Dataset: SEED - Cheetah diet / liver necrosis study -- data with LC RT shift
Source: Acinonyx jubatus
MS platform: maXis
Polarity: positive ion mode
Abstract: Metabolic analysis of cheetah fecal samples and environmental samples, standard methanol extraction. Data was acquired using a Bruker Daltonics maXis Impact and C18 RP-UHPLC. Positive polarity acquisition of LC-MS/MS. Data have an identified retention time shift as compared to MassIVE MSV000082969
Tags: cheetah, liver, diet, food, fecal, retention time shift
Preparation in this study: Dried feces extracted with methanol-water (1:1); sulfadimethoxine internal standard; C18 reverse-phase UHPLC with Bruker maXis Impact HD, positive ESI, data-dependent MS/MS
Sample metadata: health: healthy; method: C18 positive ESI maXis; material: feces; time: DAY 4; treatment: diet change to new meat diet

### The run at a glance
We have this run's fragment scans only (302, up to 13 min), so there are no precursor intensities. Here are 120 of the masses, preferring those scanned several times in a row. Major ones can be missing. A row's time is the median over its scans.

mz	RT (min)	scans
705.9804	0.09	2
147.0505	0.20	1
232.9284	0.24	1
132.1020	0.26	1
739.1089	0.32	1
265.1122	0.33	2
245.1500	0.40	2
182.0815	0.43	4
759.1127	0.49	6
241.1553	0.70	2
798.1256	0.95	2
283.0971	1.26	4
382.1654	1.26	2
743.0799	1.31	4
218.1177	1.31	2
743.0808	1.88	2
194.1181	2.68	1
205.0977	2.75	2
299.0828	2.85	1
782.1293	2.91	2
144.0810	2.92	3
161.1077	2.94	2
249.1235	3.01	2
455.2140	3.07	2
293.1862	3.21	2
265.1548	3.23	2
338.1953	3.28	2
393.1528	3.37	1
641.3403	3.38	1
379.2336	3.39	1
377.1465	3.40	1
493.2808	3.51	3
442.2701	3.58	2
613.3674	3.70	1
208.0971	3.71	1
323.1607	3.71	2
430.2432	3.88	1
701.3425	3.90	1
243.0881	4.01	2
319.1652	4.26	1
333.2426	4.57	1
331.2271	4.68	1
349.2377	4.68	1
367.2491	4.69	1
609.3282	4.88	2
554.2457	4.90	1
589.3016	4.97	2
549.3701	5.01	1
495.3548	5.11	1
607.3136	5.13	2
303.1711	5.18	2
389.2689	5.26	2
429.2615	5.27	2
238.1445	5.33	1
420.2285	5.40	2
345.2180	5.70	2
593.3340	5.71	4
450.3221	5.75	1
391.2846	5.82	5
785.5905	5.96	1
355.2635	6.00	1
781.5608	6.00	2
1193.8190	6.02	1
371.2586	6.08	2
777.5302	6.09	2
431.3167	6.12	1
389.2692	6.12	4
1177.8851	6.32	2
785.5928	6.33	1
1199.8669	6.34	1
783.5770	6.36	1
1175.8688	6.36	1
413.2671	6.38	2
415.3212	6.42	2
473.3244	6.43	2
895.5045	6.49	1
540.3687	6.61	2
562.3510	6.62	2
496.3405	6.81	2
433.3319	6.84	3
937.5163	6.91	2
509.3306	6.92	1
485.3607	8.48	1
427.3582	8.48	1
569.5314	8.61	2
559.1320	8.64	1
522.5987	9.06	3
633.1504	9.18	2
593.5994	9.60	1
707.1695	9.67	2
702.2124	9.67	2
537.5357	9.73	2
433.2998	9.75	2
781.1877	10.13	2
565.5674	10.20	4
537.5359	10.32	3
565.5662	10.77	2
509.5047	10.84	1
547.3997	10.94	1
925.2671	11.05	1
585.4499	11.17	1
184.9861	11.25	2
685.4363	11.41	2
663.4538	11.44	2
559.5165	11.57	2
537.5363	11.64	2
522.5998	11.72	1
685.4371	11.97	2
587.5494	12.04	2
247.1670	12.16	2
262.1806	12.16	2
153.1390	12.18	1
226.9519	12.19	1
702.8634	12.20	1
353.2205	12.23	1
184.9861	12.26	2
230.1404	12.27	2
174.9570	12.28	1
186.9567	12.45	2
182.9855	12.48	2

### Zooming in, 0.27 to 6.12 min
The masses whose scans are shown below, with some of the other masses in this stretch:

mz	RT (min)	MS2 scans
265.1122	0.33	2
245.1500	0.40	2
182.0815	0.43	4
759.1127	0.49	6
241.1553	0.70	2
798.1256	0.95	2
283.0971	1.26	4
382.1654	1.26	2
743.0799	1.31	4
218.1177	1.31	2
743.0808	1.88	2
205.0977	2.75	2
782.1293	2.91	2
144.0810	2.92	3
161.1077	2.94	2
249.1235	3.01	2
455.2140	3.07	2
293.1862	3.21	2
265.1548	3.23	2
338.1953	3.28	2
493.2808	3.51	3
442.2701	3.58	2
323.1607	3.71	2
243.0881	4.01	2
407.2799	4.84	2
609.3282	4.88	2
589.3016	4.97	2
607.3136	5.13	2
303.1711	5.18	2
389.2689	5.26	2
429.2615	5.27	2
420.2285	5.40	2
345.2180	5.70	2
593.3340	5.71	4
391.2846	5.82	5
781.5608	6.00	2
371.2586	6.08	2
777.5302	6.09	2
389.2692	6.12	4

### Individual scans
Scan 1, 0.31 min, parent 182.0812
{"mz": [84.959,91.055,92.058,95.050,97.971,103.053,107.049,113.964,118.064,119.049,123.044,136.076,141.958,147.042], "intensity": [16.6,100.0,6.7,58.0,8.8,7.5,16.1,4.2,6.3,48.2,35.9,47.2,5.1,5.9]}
C9H11NO3, seen as [M+H]+. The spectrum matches Tyrosine, NC(Cc1ccc(O)cc1)C(=O)O (MSI level 2). Belongs to Carboxylic acids and derivatives.
Peaks:
  91.055 = C7H7+ benzyl/tropylium
  95.050 = C6H7O+ (piece *c1ccc(O)cc1)
  107.049 = C7H7O+ hydroxybenzyl
  119.049 = C8H7O+
  123.044 = C7H7O2+
  136.076 = C8H10NO+ tyrosine immonium

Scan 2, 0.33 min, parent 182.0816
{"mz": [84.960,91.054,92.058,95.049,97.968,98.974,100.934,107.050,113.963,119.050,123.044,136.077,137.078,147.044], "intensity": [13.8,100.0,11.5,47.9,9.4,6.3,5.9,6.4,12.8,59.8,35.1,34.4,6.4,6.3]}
Neutral formula C9H11NO3 ([M+H]+); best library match Tyrosine, SMILES NC(Cc1ccc(O)cc1)C(=O)O. Isomers are not excluded. Class: Organic acids and derivatives / Carboxylic acids and derivatives.
Peaks:
  91.054 = C7H7+ benzyl/tropylium
  95.049 = C6H7O+ (piece *c1ccc(O)cc1)
  107.050 = C7H7O+ hydroxybenzyl
  119.050 = C8H7O+
  123.044 = C7H7O2+
  136.077 = C8H10NO+ tyrosine immonium

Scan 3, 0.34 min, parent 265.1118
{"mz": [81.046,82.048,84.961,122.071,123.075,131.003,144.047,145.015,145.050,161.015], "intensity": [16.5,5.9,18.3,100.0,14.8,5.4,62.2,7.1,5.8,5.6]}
Composition C12H17N4OS+; not identified further. (p = 1.00). Likely class: Diazines.
Peaks:
  122.071 = C6H8N3+

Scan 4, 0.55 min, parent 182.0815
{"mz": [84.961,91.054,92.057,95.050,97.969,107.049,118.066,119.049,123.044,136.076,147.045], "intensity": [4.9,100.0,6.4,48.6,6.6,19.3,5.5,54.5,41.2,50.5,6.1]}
[M+H]+, C9H11NO3, NC(Cc1ccc(O)cc1)C(=O)O, Tyrosine [level 2] Regioisomers cannot be ruled out by MS2. Belongs to Organic acids and derivatives / Carboxylic acids and derivatives.
Peaks:
  91.054 = C7H7+ benzyl/tropylium
  95.050 = C6H7O+ (piece *c1ccc(O)cc1)
  107.049 = C7H7O+ hydroxybenzyl
  119.049 = C8H7O+
  123.044 = C7H7O2+
  136.076 = C8H10NO+ tyrosine immonium

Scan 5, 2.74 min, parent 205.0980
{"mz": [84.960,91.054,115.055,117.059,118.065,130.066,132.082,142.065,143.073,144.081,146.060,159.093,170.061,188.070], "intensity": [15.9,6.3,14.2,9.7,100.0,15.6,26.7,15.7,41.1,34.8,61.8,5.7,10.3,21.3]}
Tryptophan, C11H12N2O2, [M+H]+, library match (level 2). SMILES c1cccc2c(CC(N)C(=O)O)c[nH]c12.
Peaks:
  91.054 = C7H7+
  115.055 = C9H7+
  118.065 = C8H8N+ (piece *c1c[nH]c2ccccc12)
  130.066 = C9H8N+ indolylmethyl (quinolinium)
  132.082 = C9H10N+ (piece *Cc1c[nH]c2ccccc12)
  142.065 = C10H8N+
  143.073 = C10H9N+•
  144.081 = C10H10N+
  146.060 = C9H8NO+
  170.061 = C11H8NO+
  188.070 = C11H10NO2+

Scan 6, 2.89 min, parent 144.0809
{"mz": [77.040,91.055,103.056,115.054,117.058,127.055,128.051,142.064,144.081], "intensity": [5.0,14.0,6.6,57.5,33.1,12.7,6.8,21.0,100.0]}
Composition C10H10N+; not identified further. (p = 1.00).
Peaks:
  91.055 = C7H7+
  115.054 = C9H7+
  117.058 = C8H7N+•
  127.055 = C10H7+
  128.051 = C9H6N+
  144.081 = C10H10N+ (precursor)

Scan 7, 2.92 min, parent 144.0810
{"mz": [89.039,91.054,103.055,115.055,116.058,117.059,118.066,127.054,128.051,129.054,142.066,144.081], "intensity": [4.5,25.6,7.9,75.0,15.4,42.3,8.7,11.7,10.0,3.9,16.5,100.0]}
Composition C10H10N+; not identified further. (p = 1.00). Likely class: Indoles and derivatives.
Peaks:
  89.039 = C7H5+
  91.054 = C7H7+
  103.055 = C8H7+
  115.055 = C9H7+
  118.066 = C8H8N+
  127.054 = C10H7+
  144.081 = C10H10N+ (precursor)

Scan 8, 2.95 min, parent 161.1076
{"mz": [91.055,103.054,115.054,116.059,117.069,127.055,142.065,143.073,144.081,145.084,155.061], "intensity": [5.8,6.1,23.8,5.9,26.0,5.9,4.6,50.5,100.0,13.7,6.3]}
[M+H]+ of C10H12N2, probably Tryptamine, NCCc1c[nH]c2ccccc12. (p = 0.83). Likely class: Indoles and derivatives.
Chance of each structure for C10H12N2 [M+H]+:
  Tryptamine, NCCc1c[nH]c2ccccc12: 0.83
  other: 0.17
Peaks:
  91.055 = C7H7+
  103.054 = C8H7+
  115.054 = C9H7+
  143.073 = C10H9N+•
  144.081 = C10H10N+

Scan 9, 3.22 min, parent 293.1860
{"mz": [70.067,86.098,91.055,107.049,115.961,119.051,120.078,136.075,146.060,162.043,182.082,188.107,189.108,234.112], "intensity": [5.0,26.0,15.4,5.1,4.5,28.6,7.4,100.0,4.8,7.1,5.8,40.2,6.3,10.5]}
Composition C16H25N2O3+; not identified further. (p = 0.99). Likely class: Carboxylic acids and derivatives.
Peaks:
  86.098 = C5H12N+
  91.055 = C7H7+
  107.049 = C7H7O+
  136.075 = C8H10NO+
  146.060 = C9H8NO+
  182.082 = C9H12NO3+
  188.107 = C12H14NO+
  234.112 = C13H16NO3+

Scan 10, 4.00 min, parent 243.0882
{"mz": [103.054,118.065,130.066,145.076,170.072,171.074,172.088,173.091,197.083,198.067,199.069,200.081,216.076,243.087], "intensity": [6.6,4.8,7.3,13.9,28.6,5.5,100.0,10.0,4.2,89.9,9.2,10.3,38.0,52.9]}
[M+H]+ of lumichrome (C12H10N4O2); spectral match. Cc1cc2nc3nc(O)nc(O)c3nc2cc1C Isomers are not excluded.
Peaks:
  103.054 = C8H7+
  118.065 = C8H8N+
  130.066 = C9H8N+
  145.076 = C9H9N2+
  170.072 = C10H8N3+
  172.088 = C10H10N3+
  197.083 = C11H9N4+
  198.067 = C11H8N3O+
  216.076 = C11H10N3O2+
  243.087 = C12H11N4O2+ (precursor)

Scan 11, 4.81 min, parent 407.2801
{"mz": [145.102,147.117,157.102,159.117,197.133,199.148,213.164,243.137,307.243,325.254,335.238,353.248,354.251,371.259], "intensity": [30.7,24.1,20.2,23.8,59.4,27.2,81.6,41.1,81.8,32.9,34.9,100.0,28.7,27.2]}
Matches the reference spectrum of 3-alpha-7-beta-12-keto. Formula C24H38O5, ion [M+H]+, structure C1(=O)CC2C(C(O)CC3CC(O)CCC32C)C2CCC(C(C)CCC(=O)O)C12C. Class: Steroids and steroid derivatives.
Peaks:
  145.102 = C11H13+
  147.117 = C11H15+
  157.102 = C12H13+
  159.117 = C12H15+
  197.133 = C15H17+
  199.148 = C15H19+
  213.164 = C16H21+
  307.243 = C23H31+
  325.254 = C23H33O+
  335.238 = C24H31O+
  353.248 = C24H33O2+
  371.259 = C24H35O3+

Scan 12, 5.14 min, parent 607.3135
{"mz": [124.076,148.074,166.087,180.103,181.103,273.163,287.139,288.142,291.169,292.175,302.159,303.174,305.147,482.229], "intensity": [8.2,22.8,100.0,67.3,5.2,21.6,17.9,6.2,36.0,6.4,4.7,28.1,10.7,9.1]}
Ion C33H43N4O7+, likely [M+H]+ of C33H42N4O7; structure open. (p = 0.94). Likely class: Tetrapyrroles and derivatives.
Peaks:
  124.076 = C7H10NO+
  148.074 = C7H8N4+•
  166.087 = C9H12NO2+
  180.103 = C10H14NO2+
  287.139 = C16H19N2O3+
  303.174 = C20H21N3+•
  305.147 = C11H21N4O6+
  482.229 = C26H32N3O6+

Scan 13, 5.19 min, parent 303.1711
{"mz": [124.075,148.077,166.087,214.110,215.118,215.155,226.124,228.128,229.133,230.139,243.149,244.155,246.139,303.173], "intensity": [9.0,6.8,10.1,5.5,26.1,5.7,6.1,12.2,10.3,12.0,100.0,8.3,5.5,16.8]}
Composition C17H23N2O3+; not identified further. (p = 1.00). Likely class: Tetrapyrroles and derivatives.
Peaks:
  124.075 = C7H10NO+
  148.077 = C9H10NO+
  166.087 = C9H12NO2+
  215.118 = C13H15N2O+
  215.155 = C14H19N2+
  226.124 = C15H16NO+
  229.133 = C14H17N2O+
  243.149 = C15H19N2O+
  303.173 = C17H23N2O3+ (precursor)

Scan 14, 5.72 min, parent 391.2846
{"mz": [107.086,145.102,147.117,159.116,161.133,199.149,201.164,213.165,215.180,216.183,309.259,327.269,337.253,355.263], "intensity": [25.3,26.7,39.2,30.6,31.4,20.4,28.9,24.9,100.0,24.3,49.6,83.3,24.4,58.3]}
[M+H]+ of 12-Ketolithocholic acid (C24H38O4); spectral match. CC(CCC(=O)O)C1CCC2C3CCC4CC(O)CCC4(C)C3CC(=O)C12C. Compound class: Steroids and steroid derivatives.
Peaks:
  107.086 = C8H11+
  145.102 = C11H13+
  147.117 = C11H15+
  159.116 = C12H15+
  161.133 = C12H17+
  199.149 = C15H19+
  201.164 = C15H21+
  213.165 = C16H21+
  215.180 = C16H23+
  309.259 = C23H33+
  327.269 = C23H35O+
  337.253 = C24H33O+
  355.263 = C24H35O2+

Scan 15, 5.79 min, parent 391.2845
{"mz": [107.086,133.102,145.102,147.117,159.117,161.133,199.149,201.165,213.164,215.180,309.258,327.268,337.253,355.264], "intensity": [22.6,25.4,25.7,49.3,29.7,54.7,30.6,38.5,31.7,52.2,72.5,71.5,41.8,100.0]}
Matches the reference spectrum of 12-Ketolithocholic acid. Formula C24H38O4, ion [M+H]+, structure CC(CCC(=O)O)C1CCC2C3CCC4CC(O)CCC4(C)C3CC(=O)C12C. Class: Lipids and lipid-like molecules / Steroids and steroid derivatives.
Peaks:
  107.086 = C8H11+
  133.102 = C10H13+
  145.102 = C11H13+
  147.117 = C11H15+
  159.117 = C12H15+
  161.133 = C12H17+
  199.149 = C15H19+
  201.165 = C15H21+
  213.164 = C16H21+
  215.180 = C16H23+
  309.258 = C23H33+
  327.268 = C23H35O+
  337.253 = C24H33O+
  355.264 = C24H35O2+

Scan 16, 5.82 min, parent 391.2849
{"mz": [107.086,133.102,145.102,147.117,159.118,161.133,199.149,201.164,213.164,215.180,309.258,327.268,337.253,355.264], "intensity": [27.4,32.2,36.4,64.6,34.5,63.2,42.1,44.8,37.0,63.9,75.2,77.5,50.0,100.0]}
C24H38O4, seen as [M+H]+. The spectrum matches 12-Ketolithocholic acid, CC(CCC(=O)O)C1CCC2C3CCC4CC(O)CCC4(C)C3CC(=O)C12C (MSI level 2). Stereochemistry is not determined. (Lipids and lipid-like molecules > Steroids and steroid derivatives).
Peaks:
  107.086 = C8H11+
  133.102 = C10H13+
  145.102 = C11H13+
  147.117 = C11H15+
  159.118 = C12H15+
  161.133 = C12H17+
  199.149 = C15H19+
  201.164 = C15H21+
  213.164 = C16H21+
  215.180 = C16H23+
  309.258 = C23H33+
  327.268 = C23H35O+
  337.253 = C24H33O+
  355.264 = C24H35O2+

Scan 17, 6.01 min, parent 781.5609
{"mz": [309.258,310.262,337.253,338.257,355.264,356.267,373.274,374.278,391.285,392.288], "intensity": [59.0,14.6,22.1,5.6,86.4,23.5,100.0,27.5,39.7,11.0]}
Composition C48H77O8+; not identified further. (p = 1.00). Likely class: Steroids and steroid derivatives.
Peaks:
  309.258 = C23H33+
  337.253 = C24H33O+
  355.264 = C24H35O2+
  373.274 = C24H37O3+
  391.285 = C24H39O4+

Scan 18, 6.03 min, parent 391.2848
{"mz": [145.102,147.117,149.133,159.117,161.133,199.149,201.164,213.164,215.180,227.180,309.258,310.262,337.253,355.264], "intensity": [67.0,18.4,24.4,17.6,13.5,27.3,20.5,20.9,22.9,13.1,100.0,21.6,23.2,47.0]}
Level 2: 12-Ketolithocholic acid | C24H38O4 | [M+H]+ | C1CC2C3CCC4CC(O)CCC4(C)C3CC(=O)C2(C)C1C(C)CCC(=O)O Stereochemistry is not determined.
Peaks:
  145.102 = C11H13+
  147.117 = C11H15+
  149.133 = C11H17+
  159.117 = C12H15+
  161.133 = C12H17+
  199.149 = C15H19+
  201.164 = C15H21+
  213.164 = C16H21+
  215.180 = C16H23+
  227.180 = C17H23+
  309.258 = C23H33+
  337.253 = C24H33O+
  355.264 = C24H35O2+

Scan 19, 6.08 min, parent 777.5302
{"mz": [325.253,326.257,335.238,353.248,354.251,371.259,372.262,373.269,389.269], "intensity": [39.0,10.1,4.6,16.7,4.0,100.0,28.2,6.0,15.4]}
Composition C48H73O8+; not identified further. (p = 1.00).
Peaks:
  325.253 = C23H33O+
  335.238 = C24H31O+
  353.248 = C24H33O2+
  371.259 = C24H35O3+
  389.269 = C24H37O4+

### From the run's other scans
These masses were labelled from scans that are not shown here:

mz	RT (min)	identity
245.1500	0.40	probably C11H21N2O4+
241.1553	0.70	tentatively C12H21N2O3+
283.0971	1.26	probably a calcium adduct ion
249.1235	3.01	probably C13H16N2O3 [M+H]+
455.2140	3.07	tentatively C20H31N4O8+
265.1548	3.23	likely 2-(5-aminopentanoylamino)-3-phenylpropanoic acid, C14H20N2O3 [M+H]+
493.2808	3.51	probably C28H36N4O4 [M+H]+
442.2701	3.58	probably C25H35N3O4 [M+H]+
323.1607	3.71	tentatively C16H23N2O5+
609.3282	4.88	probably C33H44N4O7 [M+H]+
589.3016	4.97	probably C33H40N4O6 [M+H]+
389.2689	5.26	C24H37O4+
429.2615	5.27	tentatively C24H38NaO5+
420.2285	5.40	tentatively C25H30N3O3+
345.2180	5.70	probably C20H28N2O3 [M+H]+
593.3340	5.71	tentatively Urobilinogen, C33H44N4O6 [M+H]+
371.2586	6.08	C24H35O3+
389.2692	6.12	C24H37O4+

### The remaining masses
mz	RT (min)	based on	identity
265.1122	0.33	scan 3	C12H17N4OS+
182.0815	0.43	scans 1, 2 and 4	putatively Tyrosine, C9H11NO3 [M+H]+
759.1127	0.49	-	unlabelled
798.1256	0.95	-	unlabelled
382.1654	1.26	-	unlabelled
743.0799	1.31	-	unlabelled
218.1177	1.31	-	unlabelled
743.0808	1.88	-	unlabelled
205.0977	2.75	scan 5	putatively Tryptophan, C11H12N2O2 [M+H]+
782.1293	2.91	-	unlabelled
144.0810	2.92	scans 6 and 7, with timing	probably [M+H-NH3]+ of the molecule that gives 161.1077 (likely Tryptamine)
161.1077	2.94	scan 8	likely Tryptamine, C10H12N2 [M+H]+
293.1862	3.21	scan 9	C16H25N2O3+
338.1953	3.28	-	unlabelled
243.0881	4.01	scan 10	putatively lumichrome, C12H10N4O2 [M+H]+
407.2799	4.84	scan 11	putatively 3-alpha-7-beta-12-keto, C24H38O5 [M+H]+
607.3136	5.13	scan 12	probably C33H42N4O7 [M+H]+
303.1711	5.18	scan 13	C17H23N2O3+
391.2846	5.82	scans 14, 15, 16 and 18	putatively 12-Ketolithocholic acid, C24H38O4 [M+H]+
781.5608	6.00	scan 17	C48H77O8+
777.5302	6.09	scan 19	C48H73O8+

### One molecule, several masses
- At 2.94 min, 2 masses probably come from one molecule, likely Tryptamine (C10H12N2): 161.1077 [M+H]+ and 144.0810 [M+H-NH3]+.